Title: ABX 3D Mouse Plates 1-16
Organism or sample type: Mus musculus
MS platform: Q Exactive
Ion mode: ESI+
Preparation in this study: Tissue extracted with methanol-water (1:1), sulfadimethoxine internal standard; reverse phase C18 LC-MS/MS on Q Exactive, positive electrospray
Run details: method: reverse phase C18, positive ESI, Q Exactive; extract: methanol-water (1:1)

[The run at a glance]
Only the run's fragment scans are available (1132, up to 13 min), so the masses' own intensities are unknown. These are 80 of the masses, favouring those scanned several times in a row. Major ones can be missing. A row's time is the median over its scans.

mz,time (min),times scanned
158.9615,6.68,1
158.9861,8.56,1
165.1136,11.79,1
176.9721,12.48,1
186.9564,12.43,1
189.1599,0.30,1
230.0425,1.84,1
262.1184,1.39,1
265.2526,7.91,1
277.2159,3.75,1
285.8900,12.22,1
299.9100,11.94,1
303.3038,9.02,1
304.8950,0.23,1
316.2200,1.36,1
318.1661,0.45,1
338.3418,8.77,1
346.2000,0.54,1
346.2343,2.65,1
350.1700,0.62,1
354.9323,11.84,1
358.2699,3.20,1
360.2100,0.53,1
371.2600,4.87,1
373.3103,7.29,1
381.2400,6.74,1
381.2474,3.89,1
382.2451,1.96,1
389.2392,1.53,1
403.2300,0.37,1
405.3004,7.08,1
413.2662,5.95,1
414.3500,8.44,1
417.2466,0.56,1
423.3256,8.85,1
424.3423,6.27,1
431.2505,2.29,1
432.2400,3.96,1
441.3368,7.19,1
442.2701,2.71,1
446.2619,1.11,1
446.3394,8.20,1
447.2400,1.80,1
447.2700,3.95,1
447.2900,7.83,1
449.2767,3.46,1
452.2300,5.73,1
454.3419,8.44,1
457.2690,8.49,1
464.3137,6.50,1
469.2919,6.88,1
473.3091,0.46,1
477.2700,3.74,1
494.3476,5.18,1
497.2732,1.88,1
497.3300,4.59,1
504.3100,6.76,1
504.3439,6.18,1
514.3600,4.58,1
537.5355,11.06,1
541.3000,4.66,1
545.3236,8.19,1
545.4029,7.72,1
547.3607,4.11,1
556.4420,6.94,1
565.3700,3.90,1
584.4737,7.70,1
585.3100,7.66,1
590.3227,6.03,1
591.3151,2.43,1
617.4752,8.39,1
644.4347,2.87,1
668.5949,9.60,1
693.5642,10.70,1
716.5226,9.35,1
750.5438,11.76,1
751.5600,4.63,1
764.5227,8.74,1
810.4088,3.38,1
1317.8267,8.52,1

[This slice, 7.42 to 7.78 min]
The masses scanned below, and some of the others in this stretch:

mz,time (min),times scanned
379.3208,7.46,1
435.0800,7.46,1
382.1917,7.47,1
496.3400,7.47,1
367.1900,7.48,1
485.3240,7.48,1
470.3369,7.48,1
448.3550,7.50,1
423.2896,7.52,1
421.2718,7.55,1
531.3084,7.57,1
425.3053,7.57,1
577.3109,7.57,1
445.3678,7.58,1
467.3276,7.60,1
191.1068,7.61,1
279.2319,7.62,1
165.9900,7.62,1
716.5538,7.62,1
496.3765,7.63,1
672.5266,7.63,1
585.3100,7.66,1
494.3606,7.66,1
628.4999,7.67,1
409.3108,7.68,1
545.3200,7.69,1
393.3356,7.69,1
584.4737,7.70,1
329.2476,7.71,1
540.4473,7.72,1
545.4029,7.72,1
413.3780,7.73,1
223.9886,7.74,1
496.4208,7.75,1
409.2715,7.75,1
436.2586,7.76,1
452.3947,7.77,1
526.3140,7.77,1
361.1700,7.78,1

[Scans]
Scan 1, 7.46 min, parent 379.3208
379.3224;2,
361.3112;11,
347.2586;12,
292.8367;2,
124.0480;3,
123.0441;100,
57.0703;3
C24H43O3+; most likely C24H42O3 as [M+H]+. No structure assigned.
Fragment ions:
123.0441: C7H7O2+
361.3112: C24H41O2+ (H2O lost)
379.3224: C24H43O3+ (precursor)
Possible structures for C24H42O3 [M+H]+ (probability):
CCCCCCCCCCCCCCCCC(O)Cc1cc(O)cc(O)c1 (in silico) (0.11)
other (0.89)

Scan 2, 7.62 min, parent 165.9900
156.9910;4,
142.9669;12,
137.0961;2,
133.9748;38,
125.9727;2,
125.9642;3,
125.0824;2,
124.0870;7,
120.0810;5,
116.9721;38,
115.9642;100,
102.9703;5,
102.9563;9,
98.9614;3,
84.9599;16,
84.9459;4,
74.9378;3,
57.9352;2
Reads as inorganic or metal-containing ion.

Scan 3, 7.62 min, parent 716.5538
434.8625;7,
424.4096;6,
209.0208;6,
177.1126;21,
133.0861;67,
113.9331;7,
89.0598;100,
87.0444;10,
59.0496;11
C36H78NO12+; most likely C36H74O12 as [M+NH4]+. No structure assigned.
Fragment ions:
59.0496: C3H7O+
87.0444: C4H7O2+
89.0598: C4H9O2+
133.0861: C6H13O3+
177.1126: C8H17O4+
Possible structures for C36H74O12 [M+NH4]+ (probability):
CCCCCCCCCCCCCCOCCOCCOCCOCCOCCOCCOCCOCCOCCOCCOCCO (0.46)
other (0.54)

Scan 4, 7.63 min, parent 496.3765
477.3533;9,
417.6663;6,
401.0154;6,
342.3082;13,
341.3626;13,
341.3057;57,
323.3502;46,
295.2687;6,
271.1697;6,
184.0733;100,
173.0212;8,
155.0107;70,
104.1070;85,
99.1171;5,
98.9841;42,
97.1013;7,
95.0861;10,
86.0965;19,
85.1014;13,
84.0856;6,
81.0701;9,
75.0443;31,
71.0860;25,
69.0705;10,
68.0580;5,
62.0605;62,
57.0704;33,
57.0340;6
Probably LPE O-20:0, C25H54NO6P, as [M+H]+.
Fragment ions:
57.0340: C3H5O+
57.0704: C4H9+
62.0605: C2H8NO+
69.0705: C5H9+
71.0860: C5H11+
75.0443: C3H7O2+
81.0701: C6H9+
85.1014: C6H13+
86.0965: C5H12N+
95.0861: C7H11+
97.1013: C7H13+
98.9841: H4O4P+
99.1171: C7H15+
104.1070: C5H14NO+
155.0107: C3H8O5P+
173.0212: C3H10O6P+
184.0733: C5H15NO4P+
341.3057: C21H41O3+

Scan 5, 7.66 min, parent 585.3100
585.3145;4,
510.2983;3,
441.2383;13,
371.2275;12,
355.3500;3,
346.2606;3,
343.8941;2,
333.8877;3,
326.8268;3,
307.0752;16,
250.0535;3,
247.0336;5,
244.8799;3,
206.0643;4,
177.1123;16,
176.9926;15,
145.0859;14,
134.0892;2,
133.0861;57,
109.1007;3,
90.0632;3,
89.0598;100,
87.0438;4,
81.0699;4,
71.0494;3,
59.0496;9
Small ions: 133.0861 C6H13O3+, 89.0598 C4H9O2+, 59.0496 C3H7O+. Often a marker: 133.0861 (polyethylene glycol unit), 89.0598 (polyethylene glycol unit); isomers are possible. No confident formula. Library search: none.

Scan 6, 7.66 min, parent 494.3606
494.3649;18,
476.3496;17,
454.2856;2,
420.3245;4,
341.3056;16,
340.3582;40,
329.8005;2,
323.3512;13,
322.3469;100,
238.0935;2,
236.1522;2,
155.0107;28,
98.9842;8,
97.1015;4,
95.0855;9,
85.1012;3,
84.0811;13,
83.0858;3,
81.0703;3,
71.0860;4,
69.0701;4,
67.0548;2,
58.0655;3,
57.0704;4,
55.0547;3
Probably LPE O-20:1, C25H52NO6P, as [M+H]+.
Fragment ions:
57.0704: C4H9+
84.0811: C5H10N+
95.0855: C7H11+
97.1015: C7H13+
98.9842: H4O4P+
155.0107: C3H8O5P+
322.3469: C22H44N+
340.3582: C22H46NO+
341.3056: C21H41O3+
420.3245: C22H47NO4P+ (C3H6O2 lost)
476.3496: C25H51NO5P+ (H2O lost)
494.3649: C25H53NO6P+ (precursor)

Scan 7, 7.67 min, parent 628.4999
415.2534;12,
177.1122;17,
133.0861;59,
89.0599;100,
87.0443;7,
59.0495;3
[M+NH4]+ of C32H66O10; a weak lead is CCCCCCCCCCCCCCOCCOCCOCCOCCOCCOCCOCCOCCOCCO or something close to it.
Fragment ions:
87.0443: C4H7O2+
89.0599: C4H9O2+
133.0861: C6H13O3+
177.1122: C8H17O4+
415.2534: C18H39O10+

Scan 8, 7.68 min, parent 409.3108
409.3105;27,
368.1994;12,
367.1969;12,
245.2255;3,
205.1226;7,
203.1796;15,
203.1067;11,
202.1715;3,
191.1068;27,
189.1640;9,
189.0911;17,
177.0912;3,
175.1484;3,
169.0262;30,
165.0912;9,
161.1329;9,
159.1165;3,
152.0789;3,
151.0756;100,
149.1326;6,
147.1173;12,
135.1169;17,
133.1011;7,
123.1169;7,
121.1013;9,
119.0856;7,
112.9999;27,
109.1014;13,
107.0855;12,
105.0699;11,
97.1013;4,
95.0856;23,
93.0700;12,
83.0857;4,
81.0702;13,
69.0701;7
Composition C28H41O2+; not identified further. A better scan would help confirm this.
Fragment ions:
69.0701: C5H9+
81.0702: C6H9+
93.0700: C7H9+
95.0856: C7H11+
105.0699: C8H9+
107.0855: C8H11+
109.1014: C8H13+
119.0856: C9H11+
121.1013: C9H13+
123.1169: C9H15+
133.1011: C10H13+
135.1169: C10H15+
147.1173: C11H15+
149.1326: C11H17+
151.0756: C9H11O2+
161.1329: C12H17+
165.0912: C10H13O2+
189.0911: C12H13O2+
189.1640: C14H21+
191.1068: C12H15O2+
203.1067: C13H15O2+
203.1796: C15H23+
205.1226: C13H17O2+
409.3105: C28H41O2+ (precursor)
Possible structures for C28H42O3 [M+H-H2O]+ (probability):
13'-Hydroxy-gamma-tocotrienol, CC(=CCCC(C)=CCCC(C)=CCCC1(C)CCc2cc(O)c(C)c(C)c2O1)CO (0.10)
other (0.90)

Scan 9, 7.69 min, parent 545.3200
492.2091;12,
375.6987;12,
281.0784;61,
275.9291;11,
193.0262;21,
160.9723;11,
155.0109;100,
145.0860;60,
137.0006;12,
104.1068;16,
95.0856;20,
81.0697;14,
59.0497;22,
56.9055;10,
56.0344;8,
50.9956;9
Small ions: 145.0860 C7H13O3+, 104.1068 C5H14NO+, 95.0856 C7H11+, 81.0697 C6H9+, 59.0497 C3H7O+. Often a marker: 104.1068 (choline); isomers are possible. Tentative formulas, best first: C28H46N2NaO7+ 0.41. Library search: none.

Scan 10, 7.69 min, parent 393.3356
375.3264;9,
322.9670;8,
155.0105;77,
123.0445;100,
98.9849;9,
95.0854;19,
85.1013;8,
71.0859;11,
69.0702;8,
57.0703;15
C25H45O3+; most likely C25H44O3 as [M+H]+. No structure assigned.
Fragment ions:
57.0703: C4H9+
69.0702: C5H9+
71.0859: C5H11+
85.1013: C6H13+
95.0854: C7H11+
123.0445: C7H7O2+
375.3264: C25H43O2+ (H2O lost)
Possible structures for C25H44O3 [M+H]+ (probability):
Miaolinolide, C=C1OC(=O)C(=CCCCCCCCCCCCCCCCCCCC)C1O (0.06)
[3,4-di(nonoxy)phenyl]methanol, CCCCCCCCCOc1ccc(CO)cc1OCCCCCCCCC (0.04)
other (0.90)

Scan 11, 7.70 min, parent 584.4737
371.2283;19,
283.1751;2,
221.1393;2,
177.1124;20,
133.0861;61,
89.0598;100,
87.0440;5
[M+NH4]+ of C30H62O9; a weak lead is CCCCCCCCCCCCCCOCCOCCOCCOCCOCCOCCOCCOCCO or something close to it.
Fragment ions:
87.0440: C4H7O2+
89.0598: C4H9O2+
133.0861: C6H13O3+
177.1124: C8H17O4+
371.2283: C16H35O9+

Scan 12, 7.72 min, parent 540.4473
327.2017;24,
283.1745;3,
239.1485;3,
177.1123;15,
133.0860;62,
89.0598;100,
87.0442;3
[M+NH4]+ of C28H58O8; a weak lead is CCCCCCCCCCCCCCOCCOCCOCCOCCOCCOCCOCCO or something close to it.
Fragment ions:
327.2017: C14H31O8+

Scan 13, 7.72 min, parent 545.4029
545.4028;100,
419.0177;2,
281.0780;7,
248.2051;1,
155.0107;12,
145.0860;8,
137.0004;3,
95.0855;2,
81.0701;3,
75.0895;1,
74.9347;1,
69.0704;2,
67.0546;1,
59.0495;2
Appears at about the same time as scan 12, and the two masses fit one molecule, C28H58O8, as [M+NH4]+ there and [M+Na]+ here. [M+Na]+ of C28H58O8; a weak lead is CCCCCCCCCCCCCCOCCOCCOCCOCCOCCOCCOCCO or something close to it. Likely class: Organooxygen compounds. Another ion of the same compound would help confirm this.
Fragment ions:
59.0495: C3H7O+
67.0546: C5H7+
69.0704: C5H9+
81.0701: C6H9+
95.0855: C7H11+
145.0860: C7H13O3+
545.4028: C28H58NaO8+ (precursor)

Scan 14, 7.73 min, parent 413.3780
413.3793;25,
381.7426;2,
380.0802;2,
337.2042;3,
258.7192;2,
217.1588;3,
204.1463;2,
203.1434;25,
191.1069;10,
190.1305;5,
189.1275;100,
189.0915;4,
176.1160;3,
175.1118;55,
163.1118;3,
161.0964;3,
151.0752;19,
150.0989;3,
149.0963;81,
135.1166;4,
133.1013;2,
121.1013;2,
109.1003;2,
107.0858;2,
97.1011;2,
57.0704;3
[M+H-H2O]+ of C29H50O2; a weak lead is alpha-Tocopherol, Cc1c(C)c2c(c(C)c1O)CCC(C)(CCCC(C)CCCC(C)CCCC(C)C)O2 or something close to it.
Fragment ions:
135.1166: C10H15+
149.0963: C10H13O+
175.1118: C12H15O+
189.1275: C13H17O+
203.1434: C14H19O+
413.3793: C29H49O+ (precursor)

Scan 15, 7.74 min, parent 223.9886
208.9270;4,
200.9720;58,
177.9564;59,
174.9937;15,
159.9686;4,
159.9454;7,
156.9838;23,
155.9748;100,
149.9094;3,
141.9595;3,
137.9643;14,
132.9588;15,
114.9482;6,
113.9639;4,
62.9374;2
Reads as inorganic or metal-containing ion.

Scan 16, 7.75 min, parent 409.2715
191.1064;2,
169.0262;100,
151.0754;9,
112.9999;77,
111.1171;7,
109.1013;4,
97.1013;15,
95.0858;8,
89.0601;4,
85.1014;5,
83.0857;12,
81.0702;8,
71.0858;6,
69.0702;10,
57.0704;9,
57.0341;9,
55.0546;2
C20H42O6P+; most likely C20H41O6P as [M+H]+. No structure assigned.
Fragment ions:
57.0341: C3H5O+
57.0704: C4H9+
69.0702: C5H9+
71.0858: C5H11+
81.0702: C6H9+
83.0857: C6H11+
85.1014: C6H13+
89.0601: C4H9O2+
95.0858: C7H11+
97.1013: C7H13+
109.1013: C8H13+
111.1171: C8H15+
112.9999: CH6O4P+
151.0754: C9H11O2+
169.0262: C4H10O5P+
Possible structures for C20H41O6P [M+H]+ (probability):
CCCCCCCCCCCCCCCC1OCC(COP(=O)(O)OC)O1 (in silico) (0.19)
other (0.81)

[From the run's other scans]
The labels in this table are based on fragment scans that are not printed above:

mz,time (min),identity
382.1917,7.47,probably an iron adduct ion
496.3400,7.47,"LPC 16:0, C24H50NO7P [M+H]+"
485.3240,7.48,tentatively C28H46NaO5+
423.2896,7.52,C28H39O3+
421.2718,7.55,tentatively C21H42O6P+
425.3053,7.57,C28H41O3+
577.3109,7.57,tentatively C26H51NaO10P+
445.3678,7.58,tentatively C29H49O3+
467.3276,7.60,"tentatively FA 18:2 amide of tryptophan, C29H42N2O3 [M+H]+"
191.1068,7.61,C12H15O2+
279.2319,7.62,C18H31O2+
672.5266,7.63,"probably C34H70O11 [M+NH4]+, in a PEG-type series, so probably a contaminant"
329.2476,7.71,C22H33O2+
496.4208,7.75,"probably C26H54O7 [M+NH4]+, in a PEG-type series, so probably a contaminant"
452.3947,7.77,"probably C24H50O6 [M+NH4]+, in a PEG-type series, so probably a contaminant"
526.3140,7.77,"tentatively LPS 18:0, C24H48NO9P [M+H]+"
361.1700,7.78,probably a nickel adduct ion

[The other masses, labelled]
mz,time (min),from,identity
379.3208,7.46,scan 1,probably C24H42O3 [M+H]+
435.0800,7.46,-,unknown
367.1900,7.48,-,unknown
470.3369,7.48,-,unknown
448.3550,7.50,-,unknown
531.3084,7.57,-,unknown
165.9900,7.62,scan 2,probably an inorganic or metal-containing ion
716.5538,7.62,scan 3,"probably C36H74O12 [M+NH4]+, in a PEG-type series, so probably a contaminant"
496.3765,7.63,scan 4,"likely LPE O-20:0, C25H54NO6P [M+H]+"
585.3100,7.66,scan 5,unknown
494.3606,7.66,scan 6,"likely LPE O-20:1, C25H52NO6P [M+H]+"
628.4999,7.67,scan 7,"tentatively CCCCCCCCCCCCCCOCCOCCOCCOCCOCCOCCOCCOCCOCCO or an isomer, C32H66O10 [M+NH4]+, usually a lab contaminant"
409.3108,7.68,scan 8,probably C28H41O2+
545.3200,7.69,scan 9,unknown
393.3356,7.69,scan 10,probably C25H44O3 [M+H]+
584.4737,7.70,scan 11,"tentatively CCCCCCCCCCCCCCOCCOCCOCCOCCOCCOCCOCCOCCO or an isomer, C30H62O9 [M+NH4]+, usually a lab contaminant"
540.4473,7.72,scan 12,"tentatively CCCCCCCCCCCCCCOCCOCCOCCOCCOCCOCCOCCO or an isomer, C28H58O8 [M+NH4]+, usually a lab contaminant"
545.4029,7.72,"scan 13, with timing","probably [M+Na]+ of the molecule that gives 540.4473 (tentatively CCCCCCCCCCCCCCOCCOCCOCCOCCOCCOCCOCCO or an isomer), usually a lab contaminant"
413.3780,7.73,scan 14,"tentatively alpha-Tocopherol or an isomer, C29H50O2 [M+H-H2O]+"
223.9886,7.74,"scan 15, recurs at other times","probably an inorganic or metal-containing ion (perhaps background, or a peak's tail)"
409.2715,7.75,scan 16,probably C20H41O6P [M+H]+
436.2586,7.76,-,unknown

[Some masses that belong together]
- At 7.72 min, 2 masses probably come from one molecule, tentatively CCCCCCCCCCCCCCOCCOCCOCCOCCOCCOCCOCCO or an isomer (C28H58O8), usually a lab contaminant: 540.4473 [M+NH4]+ and 545.4029 [M+Na]+.